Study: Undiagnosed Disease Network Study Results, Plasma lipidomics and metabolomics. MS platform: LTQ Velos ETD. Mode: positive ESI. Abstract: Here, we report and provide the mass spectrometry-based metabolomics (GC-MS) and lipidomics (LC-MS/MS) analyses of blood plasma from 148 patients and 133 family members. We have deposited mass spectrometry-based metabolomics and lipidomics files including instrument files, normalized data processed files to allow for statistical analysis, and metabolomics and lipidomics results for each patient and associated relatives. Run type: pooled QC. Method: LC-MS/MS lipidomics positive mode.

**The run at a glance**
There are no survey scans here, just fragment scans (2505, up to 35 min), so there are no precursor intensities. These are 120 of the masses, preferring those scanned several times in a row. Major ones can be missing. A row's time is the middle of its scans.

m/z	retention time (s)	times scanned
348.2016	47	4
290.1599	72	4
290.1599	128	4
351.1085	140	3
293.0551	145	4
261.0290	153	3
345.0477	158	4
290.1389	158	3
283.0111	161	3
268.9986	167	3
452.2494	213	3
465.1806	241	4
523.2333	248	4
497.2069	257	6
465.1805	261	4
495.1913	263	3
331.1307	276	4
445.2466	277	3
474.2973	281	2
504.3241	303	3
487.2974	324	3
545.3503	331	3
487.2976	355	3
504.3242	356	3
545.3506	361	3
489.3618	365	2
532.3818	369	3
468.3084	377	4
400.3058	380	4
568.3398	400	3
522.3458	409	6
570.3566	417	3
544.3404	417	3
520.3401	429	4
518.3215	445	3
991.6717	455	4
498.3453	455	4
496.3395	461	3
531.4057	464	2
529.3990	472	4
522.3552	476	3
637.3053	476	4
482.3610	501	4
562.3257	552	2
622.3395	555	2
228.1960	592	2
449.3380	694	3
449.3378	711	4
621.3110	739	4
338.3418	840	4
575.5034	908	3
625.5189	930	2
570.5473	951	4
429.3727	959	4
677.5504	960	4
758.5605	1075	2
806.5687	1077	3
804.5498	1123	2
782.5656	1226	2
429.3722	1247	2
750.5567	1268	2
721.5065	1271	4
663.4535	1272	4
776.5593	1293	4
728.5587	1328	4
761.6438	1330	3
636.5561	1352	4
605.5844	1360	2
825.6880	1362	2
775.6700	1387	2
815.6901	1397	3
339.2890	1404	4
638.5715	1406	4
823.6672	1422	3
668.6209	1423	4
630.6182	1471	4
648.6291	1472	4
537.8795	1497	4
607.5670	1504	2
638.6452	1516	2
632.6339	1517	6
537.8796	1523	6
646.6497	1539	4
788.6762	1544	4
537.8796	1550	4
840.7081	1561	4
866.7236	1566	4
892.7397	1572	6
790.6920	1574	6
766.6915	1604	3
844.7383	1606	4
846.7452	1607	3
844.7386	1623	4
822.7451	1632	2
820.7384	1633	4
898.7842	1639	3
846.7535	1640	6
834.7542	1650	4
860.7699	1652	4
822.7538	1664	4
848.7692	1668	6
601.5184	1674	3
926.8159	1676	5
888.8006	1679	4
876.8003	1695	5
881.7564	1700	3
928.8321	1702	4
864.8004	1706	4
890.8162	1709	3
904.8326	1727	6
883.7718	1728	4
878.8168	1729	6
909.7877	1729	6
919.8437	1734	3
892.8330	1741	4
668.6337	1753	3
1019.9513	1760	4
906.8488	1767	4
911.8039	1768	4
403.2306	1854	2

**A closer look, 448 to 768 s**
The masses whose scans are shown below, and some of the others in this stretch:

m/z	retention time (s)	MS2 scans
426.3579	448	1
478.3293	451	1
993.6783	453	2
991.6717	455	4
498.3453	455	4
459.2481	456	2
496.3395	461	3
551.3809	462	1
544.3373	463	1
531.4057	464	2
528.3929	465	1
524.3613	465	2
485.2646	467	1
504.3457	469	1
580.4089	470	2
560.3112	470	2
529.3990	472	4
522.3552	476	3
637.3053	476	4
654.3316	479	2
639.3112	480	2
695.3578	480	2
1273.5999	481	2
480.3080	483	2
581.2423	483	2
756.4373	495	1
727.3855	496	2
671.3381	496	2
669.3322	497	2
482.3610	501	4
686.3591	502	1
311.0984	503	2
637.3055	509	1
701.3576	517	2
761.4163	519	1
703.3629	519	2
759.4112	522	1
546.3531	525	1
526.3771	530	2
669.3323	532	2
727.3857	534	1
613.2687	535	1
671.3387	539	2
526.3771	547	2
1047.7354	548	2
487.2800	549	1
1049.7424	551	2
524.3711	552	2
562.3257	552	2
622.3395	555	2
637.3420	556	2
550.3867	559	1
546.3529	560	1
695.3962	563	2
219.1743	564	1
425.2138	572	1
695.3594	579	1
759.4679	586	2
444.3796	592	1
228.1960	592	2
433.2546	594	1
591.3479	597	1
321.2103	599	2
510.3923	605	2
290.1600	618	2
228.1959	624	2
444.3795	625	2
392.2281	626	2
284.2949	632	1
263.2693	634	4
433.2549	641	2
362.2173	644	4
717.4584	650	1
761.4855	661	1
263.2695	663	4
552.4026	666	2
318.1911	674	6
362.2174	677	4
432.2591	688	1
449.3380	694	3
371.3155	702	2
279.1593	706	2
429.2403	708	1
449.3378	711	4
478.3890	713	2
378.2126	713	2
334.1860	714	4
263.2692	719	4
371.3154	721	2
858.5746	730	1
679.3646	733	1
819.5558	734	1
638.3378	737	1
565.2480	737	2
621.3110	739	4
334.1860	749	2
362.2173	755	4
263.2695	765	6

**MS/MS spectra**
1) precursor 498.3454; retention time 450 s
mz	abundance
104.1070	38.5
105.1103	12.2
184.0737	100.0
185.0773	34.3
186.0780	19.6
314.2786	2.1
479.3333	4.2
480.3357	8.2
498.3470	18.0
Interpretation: Best ion formula, uncertain: C24H51NO7P+. The selected precursor is its M+2 isotope peak.

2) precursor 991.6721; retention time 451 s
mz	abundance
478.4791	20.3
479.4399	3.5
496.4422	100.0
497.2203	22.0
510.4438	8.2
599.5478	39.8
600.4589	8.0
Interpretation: Ion formula C48H101N2O14P2+; adduct and structure open. This scan alone may not settle the call.
Peak formulas, by exact mass: m/z 600.4589 C30H67NO8P+

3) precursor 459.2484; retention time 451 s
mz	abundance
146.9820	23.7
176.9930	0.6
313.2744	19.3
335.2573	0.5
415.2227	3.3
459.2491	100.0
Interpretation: [M+Na]+ of C21H41O7P; a weak lead is C=COP(=O)(O)OCC(O)COC(=O)CCCCCCCCCCCCCCC or something close to it.
Chance of each structure for C21H41O7P [M+Na]+: C=COP(=O)(O)OCC(O)COC(=O)CCCCCCCCCCCCCCC: 0.25; CCCCCCCCCCCCCCCC(=O)OCC(O)COP1(=O)OCCO1 (in silico): 0.10; other: 0.65
Peak formulas, by exact mass: m/z 146.9820 C2H5NaO4P+; m/z 313.2744 C19H37O3+; m/z 415.2227 C19H37NaO6P+ (loss of C2H4O); m/z 459.2491 C21H41NaO7P+ (precursor)

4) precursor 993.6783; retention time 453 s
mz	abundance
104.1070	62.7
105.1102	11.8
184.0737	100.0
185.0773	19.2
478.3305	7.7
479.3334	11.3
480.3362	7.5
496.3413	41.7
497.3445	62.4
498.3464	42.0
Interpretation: Best ion formula, uncertain: C48H101N2O14P2+. The selected precursor is its M+2 isotope peak.

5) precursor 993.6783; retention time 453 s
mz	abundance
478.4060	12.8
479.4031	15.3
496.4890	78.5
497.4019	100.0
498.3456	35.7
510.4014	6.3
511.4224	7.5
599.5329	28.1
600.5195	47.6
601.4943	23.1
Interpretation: Best ion formula, uncertain: C48H101N2O14P2+. The selected precursor is its M+2 isotope peak.

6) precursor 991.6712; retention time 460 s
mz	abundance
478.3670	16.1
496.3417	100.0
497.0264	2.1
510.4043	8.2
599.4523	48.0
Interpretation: Ion formula C48H101N2O14P2+; adduct and structure open. This scan alone may not settle the call.
Peak formulas, by exact mass: m/z 599.4523 C34H63O8+

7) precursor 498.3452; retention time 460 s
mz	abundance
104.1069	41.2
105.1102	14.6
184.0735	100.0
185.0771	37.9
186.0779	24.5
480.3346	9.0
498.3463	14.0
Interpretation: Best ion formula, uncertain: C24H51NO7P+. The selected precursor is its M+2 isotope peak.

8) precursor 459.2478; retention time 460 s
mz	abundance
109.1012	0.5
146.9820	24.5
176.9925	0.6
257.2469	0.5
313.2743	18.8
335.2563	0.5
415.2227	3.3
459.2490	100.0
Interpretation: [M+Na]+ of C21H41O7P; a weak lead is C=COP(=O)(O)OCC(O)COC(=O)CCCCCCCCCCCCCCC or something close to it.
Chance of each structure for C21H41O7P [M+Na]+: C=COP(=O)(O)OCC(O)COC(=O)CCCCCCCCCCCCCCC: 0.25; CCCCCCCCCCCCCCCC(=O)OCC(O)COP1(=O)OCCO1 (in silico): 0.10; other: 0.65
Peak formulas, by exact mass: m/z 146.9820 C2H5NaO4P+; m/z 313.2743 C19H37O3+; m/z 415.2227 C19H37NaO6P+ (loss of C2H4O); m/z 459.2490 C21H41NaO7P+ (precursor)

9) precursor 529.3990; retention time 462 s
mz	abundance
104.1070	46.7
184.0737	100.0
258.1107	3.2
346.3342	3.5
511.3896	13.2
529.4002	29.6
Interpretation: Precursor loses H2O to 511.3896. Formula candidates: C32H53N2O4+, score 0.80. If right, neutral C32H52N2O4, [M+H]+. Under C32H53N2O4+: assigned product ions: 511.3896 C32H51N2O3+, 104.1070 C5H14NO+. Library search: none.

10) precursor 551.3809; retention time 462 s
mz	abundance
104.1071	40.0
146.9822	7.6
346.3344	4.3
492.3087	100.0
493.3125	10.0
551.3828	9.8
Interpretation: Precursor loses C3H9N to 492.3087. By mass alone: 104.1071 C5H14NO+. Possible markers: 104.1071 (choline). Formula: undetermined. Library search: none.

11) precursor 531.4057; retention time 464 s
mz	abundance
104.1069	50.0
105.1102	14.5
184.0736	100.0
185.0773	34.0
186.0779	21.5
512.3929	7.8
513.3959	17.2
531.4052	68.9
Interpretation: Precursor loses H2O to 513.3959. By mass alone: 104.1069 C5H14NO+. Possible markers: 104.1069 (choline). Formula: undetermined. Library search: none.

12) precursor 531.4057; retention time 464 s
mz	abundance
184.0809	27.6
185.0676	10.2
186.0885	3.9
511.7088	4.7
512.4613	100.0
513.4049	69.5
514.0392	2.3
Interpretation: Best ion formula, uncertain: C33H55O5+. This scan alone may not settle the call. Some main peaks are unassigned, so the spectrum may be mixed.

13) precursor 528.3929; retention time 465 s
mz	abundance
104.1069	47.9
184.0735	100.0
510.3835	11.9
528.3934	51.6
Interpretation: Precursor loses H2O to 510.3835. By mass alone: 104.1069 C5H14NO+. Possible markers: 104.1069 (choline). Formula candidates: C28H55N3O4P+, score 0.13. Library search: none.

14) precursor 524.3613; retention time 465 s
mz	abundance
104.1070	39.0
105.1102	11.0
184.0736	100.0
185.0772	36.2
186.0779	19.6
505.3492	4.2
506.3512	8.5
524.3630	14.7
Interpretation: Best ion formula, uncertain: C26H53NO7P+. Likely class: Glycerophospholipids. The selected precursor is its M+2 isotope peak.

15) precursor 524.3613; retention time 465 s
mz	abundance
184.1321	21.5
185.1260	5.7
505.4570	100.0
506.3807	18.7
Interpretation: Best ion formula, uncertain: C26H53NO7P+. The selected precursor is its M+2 isotope peak.

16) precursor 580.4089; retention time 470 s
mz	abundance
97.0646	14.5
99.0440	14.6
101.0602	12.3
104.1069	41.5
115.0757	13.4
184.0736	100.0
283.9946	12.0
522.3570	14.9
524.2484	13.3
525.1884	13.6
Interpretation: Best ion formula, uncertain: C28H59N3O7P+. This scan alone may not settle the call.
Peak formulas, by exact mass: m/z 97.0646 C6H9O+; m/z 99.0440 C5H7O2+; m/z 101.0602 C5H9O2+; m/z 104.1069 C5H14NO+; m/z 115.0757 C6H11O2+; m/z 184.0736 C5H15NO4P+; m/z 522.3570 C26H53NO7P+ (loss of C2H6N2)

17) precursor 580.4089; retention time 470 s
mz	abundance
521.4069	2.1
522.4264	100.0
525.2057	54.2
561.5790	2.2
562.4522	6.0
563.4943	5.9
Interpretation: Best ion formula, uncertain: C28H59N3O7P+. This scan alone may not settle the call.

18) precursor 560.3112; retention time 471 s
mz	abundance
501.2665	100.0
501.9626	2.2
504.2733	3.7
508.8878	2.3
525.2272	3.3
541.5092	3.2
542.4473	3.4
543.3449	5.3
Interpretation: Ion formula C26H52KNO7P+; adduct and structure open. This scan alone may not settle the call.

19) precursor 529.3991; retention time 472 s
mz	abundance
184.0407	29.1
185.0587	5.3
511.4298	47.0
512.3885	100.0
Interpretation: Best ion formula, uncertain: C32H53N2O4+. This scan alone may not settle the call. Some main peaks are unassigned, so the spectrum may be mixed.

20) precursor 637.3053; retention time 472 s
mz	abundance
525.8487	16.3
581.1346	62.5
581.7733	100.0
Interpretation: Best ion formula, uncertain: C33H51O8P2+. Another ion of the same compound would help confirm this. Some main peaks are unassigned, so the spectrum may be mixed.

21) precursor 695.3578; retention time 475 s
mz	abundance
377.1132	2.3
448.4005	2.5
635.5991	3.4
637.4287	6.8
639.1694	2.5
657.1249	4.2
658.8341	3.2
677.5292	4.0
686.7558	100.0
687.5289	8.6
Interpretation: Best ion formula, uncertain: C35H57N2O8P2+. Another ion of the same compound would help confirm this. Some main peaks are unassigned, so the spectrum may be mixed.

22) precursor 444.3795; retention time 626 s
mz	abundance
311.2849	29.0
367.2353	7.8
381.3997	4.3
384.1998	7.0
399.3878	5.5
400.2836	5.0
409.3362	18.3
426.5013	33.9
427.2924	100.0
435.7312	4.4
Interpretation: Likely siloxane background ion. This scan alone may not settle the call.

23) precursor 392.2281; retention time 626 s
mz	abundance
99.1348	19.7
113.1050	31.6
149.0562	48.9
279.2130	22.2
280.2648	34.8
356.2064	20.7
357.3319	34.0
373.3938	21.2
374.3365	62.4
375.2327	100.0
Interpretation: Best ion formula, uncertain: C18H34NO8+. This scan alone may not settle the call.

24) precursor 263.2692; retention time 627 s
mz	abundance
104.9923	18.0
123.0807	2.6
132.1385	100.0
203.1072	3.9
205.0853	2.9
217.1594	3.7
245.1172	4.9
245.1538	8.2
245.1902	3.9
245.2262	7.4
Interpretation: Best ion formula, uncertain: C14H35N2O2+.
Peak formulas, by exact mass: m/z 132.1385 C7H18NO+

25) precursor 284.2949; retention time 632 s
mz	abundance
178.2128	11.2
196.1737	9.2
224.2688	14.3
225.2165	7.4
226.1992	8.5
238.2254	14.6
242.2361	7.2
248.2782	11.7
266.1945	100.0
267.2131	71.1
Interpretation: Best ion formula, uncertain: C18H38NO+.

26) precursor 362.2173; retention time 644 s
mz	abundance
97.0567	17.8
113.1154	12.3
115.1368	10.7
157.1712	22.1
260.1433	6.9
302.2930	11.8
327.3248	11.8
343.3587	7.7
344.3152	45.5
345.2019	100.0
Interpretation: Ion formula C17H32NO7+; adduct and structure open. This scan alone may not settle the call.

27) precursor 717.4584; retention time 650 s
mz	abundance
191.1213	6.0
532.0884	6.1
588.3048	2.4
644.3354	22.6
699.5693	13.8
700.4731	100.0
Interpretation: Best ion formula, uncertain: C42H61N4O6+. This scan alone may not settle the call. Some main peaks are unassigned, so the spectrum may be mixed.

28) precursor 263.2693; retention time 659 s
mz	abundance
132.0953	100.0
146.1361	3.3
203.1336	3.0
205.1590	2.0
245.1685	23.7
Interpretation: Best ion formula, uncertain: C14H35N2O2+. This scan alone may not settle the call. Some main peaks are unassigned, so the spectrum may be mixed.

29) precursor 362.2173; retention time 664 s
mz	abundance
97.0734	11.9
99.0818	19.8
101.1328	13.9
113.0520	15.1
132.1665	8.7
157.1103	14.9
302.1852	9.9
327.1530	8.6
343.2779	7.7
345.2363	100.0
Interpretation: Ion formula C17H32NO7+; adduct and structure open. This scan alone may not settle the call.

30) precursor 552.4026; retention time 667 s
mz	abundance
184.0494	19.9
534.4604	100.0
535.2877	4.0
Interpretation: Best ion formula, uncertain: C28H59NO7P+. Some main peaks are unassigned, so the spectrum may be mixed.

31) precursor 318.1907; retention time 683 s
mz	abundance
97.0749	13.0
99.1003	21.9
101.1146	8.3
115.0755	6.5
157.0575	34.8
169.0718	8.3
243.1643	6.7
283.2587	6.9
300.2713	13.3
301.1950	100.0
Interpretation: Ion formula C15H28NO6+; adduct and structure open. This scan alone may not settle the call. Some main peaks are unassigned, so the spectrum may be mixed.

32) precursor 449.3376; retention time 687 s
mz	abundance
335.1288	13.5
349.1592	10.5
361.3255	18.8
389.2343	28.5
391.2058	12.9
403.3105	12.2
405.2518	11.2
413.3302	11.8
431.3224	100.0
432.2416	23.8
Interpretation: Best ion formula, uncertain: C26H45N2O4+.

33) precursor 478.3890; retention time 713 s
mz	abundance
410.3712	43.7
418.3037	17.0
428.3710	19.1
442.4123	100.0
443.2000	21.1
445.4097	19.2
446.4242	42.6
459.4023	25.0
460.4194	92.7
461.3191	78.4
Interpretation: Best ion formula, uncertain: C29H52NO4+. Some main peaks are unassigned, so the spectrum may be mixed.

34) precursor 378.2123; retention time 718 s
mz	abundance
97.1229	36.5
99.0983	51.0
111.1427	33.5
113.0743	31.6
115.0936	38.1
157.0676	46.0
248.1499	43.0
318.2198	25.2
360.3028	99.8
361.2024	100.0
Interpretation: Formula: undetermined. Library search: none.

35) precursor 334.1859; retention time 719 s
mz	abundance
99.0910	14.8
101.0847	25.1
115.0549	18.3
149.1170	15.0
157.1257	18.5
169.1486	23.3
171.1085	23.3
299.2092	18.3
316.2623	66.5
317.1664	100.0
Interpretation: Ion formula C15H28NO7+; adduct and structure open. This scan alone may not settle the call.

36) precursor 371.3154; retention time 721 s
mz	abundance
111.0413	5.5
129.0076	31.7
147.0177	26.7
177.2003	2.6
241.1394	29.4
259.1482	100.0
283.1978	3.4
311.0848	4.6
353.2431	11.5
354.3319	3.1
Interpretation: Ion formula C22H43O4+; adduct and structure open. This scan alone may not settle the call. Some main peaks are unassigned, so the spectrum may be mixed.

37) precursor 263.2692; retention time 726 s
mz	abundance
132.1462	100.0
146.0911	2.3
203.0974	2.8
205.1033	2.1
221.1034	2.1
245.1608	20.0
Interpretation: Best ion formula, uncertain: C14H35N2O2+. This scan alone may not settle the call. Some main peaks are unassigned, so the spectrum may be mixed.

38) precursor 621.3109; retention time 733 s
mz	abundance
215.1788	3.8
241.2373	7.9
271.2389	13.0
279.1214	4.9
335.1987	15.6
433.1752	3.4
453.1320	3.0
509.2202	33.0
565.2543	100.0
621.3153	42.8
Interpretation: Ion formula C33H51O7P2+; adduct and structure open. This scan alone may not settle the call. Some main peaks are unassigned, so the spectrum may be mixed.

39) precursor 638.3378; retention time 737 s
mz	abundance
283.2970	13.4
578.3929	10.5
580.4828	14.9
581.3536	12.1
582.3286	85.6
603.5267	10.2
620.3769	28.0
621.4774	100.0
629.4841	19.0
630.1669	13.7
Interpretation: Best ion formula, uncertain: C33H54NO7P2+. Another ion of the same compound would help confirm this.

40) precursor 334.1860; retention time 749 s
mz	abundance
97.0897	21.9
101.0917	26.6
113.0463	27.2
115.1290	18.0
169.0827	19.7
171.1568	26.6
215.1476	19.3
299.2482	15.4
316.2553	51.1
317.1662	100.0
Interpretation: Ion formula C15H28NO7+; adduct and structure open. This scan alone may not settle the call.

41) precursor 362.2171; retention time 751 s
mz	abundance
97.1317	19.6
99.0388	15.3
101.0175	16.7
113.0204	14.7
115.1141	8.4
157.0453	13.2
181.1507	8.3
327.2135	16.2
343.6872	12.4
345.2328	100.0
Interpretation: Ion formula C17H32NO7+; adduct and structure open. This scan alone may not settle the call.

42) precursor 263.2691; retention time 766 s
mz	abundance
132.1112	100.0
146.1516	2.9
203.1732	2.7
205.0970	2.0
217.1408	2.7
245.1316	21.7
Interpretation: Best ion formula, uncertain: C14H35N2O2+. This scan alone may not settle the call. Some main peaks are unassigned, so the spectrum may be mixed.

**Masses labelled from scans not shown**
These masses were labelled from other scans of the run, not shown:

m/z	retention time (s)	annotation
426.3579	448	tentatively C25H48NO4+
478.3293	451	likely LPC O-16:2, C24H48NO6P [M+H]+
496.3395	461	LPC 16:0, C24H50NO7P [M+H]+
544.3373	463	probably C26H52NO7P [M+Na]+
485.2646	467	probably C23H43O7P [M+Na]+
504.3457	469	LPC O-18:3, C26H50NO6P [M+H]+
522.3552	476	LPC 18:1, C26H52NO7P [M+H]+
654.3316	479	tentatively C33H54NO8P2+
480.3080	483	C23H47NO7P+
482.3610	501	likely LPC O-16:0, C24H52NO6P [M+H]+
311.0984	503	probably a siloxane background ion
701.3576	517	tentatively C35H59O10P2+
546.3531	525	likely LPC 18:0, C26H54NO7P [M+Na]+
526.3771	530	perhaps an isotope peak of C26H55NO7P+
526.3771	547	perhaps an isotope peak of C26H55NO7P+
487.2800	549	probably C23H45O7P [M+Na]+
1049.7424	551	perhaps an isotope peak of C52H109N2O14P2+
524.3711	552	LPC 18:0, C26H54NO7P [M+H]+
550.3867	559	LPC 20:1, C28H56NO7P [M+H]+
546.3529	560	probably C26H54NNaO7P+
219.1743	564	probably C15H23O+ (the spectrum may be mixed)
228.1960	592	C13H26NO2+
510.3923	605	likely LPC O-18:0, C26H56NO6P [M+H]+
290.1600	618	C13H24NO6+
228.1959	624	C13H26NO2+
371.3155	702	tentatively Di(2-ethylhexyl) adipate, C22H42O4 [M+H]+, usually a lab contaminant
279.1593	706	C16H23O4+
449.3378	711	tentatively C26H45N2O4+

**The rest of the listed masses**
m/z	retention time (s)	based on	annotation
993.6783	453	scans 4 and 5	perhaps an isotope peak of C48H101N2O14P2+
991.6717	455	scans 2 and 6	probably C48H101N2O14P2+
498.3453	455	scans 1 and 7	perhaps an isotope peak of C24H51NO7P+
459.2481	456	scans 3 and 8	tentatively C=COP(=O)(O)OCC(O)COC(=O)CCCCCCCCCCCCCCC or an isomer, C21H41O7P [M+Na]+
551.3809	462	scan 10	unassigned
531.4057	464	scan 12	tentatively C33H55O5+ (the spectrum may be mixed)
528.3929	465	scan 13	unassigned
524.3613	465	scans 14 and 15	perhaps an isotope peak of C26H53NO7P+
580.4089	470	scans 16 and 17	tentatively C28H59N3O7P+
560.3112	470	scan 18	probably C26H52KNO7P+
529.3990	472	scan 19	tentatively C32H53N2O4+ (the spectrum may be mixed)
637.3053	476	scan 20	tentatively C33H51O8P2+ (the spectrum may be mixed)
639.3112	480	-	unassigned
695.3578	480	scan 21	tentatively C35H57N2O8P2+ (the spectrum may be mixed)
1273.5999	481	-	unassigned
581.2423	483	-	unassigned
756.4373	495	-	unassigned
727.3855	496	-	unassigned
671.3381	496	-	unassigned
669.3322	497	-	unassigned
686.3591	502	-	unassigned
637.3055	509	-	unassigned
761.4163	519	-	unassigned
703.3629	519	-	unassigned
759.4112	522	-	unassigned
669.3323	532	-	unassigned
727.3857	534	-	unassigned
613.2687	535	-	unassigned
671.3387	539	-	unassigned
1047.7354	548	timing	probably [2M+H]+ of the molecule that gives 524.3711 (LPC 18:0)
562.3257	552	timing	probably [M+K]+ of the molecule that gives 524.3711 (LPC 18:0)
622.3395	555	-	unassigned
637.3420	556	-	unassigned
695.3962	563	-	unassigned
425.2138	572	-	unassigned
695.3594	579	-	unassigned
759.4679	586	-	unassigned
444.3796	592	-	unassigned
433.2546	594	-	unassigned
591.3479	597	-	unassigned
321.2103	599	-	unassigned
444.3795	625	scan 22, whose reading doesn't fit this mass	unassigned
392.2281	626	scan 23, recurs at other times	tentatively C18H34NO8+ (perhaps background, or a peak's tail)
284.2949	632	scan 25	tentatively C18H38NO+
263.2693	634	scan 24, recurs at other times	tentatively C14H35N2O2+ (perhaps background, or a peak's tail)
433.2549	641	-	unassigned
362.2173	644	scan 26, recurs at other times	probably C17H32NO7+ (perhaps background, or a peak's tail)
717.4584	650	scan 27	tentatively C42H61N4O6+ (the spectrum may be mixed)
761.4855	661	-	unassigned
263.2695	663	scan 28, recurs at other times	tentatively C14H35N2O2+ (the spectrum may be mixed) (perhaps background, or a peak's tail)
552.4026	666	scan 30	tentatively C28H59NO7P+ (the spectrum may be mixed)
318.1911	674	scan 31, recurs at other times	probably C15H28NO6+ (the spectrum may be mixed) (perhaps background, or a peak's tail)
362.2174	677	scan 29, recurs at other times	probably C17H32NO7+ (perhaps background, or a peak's tail)
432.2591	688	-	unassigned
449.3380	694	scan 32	tentatively C26H45N2O4+
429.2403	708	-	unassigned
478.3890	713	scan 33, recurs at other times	tentatively C29H52NO4+ (the spectrum may be mixed) (perhaps background, or a peak's tail)
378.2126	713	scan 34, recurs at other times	unassigned (perhaps background, or a peak's tail)
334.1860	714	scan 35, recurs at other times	probably C15H28NO7+ (perhaps background, or a peak's tail)
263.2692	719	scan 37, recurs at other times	tentatively C14H35N2O2+ (the spectrum may be mixed) (perhaps background, or a peak's tail)
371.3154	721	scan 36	probably C22H43O4+ (the spectrum may be mixed)
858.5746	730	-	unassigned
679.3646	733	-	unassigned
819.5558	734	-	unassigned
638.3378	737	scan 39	tentatively C33H54NO7P2+
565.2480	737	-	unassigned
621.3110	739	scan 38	probably C33H51O7P2+ (the spectrum may be mixed)
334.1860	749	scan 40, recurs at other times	probably C15H28NO7+ (perhaps background, or a peak's tail)
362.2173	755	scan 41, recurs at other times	probably C17H32NO7+ (perhaps background, or a peak's tail)
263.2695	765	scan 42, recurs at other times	tentatively C14H35N2O2+ (the spectrum may be mixed) (perhaps background, or a peak's tail)

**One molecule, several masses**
- At 552 s, 3 masses probably come from one molecule, LPC 18:0 (C26H54NO7P): 524.3711 [M+H]+, 562.3257 [M+K]+ and 1047.7354 [2M+H]+.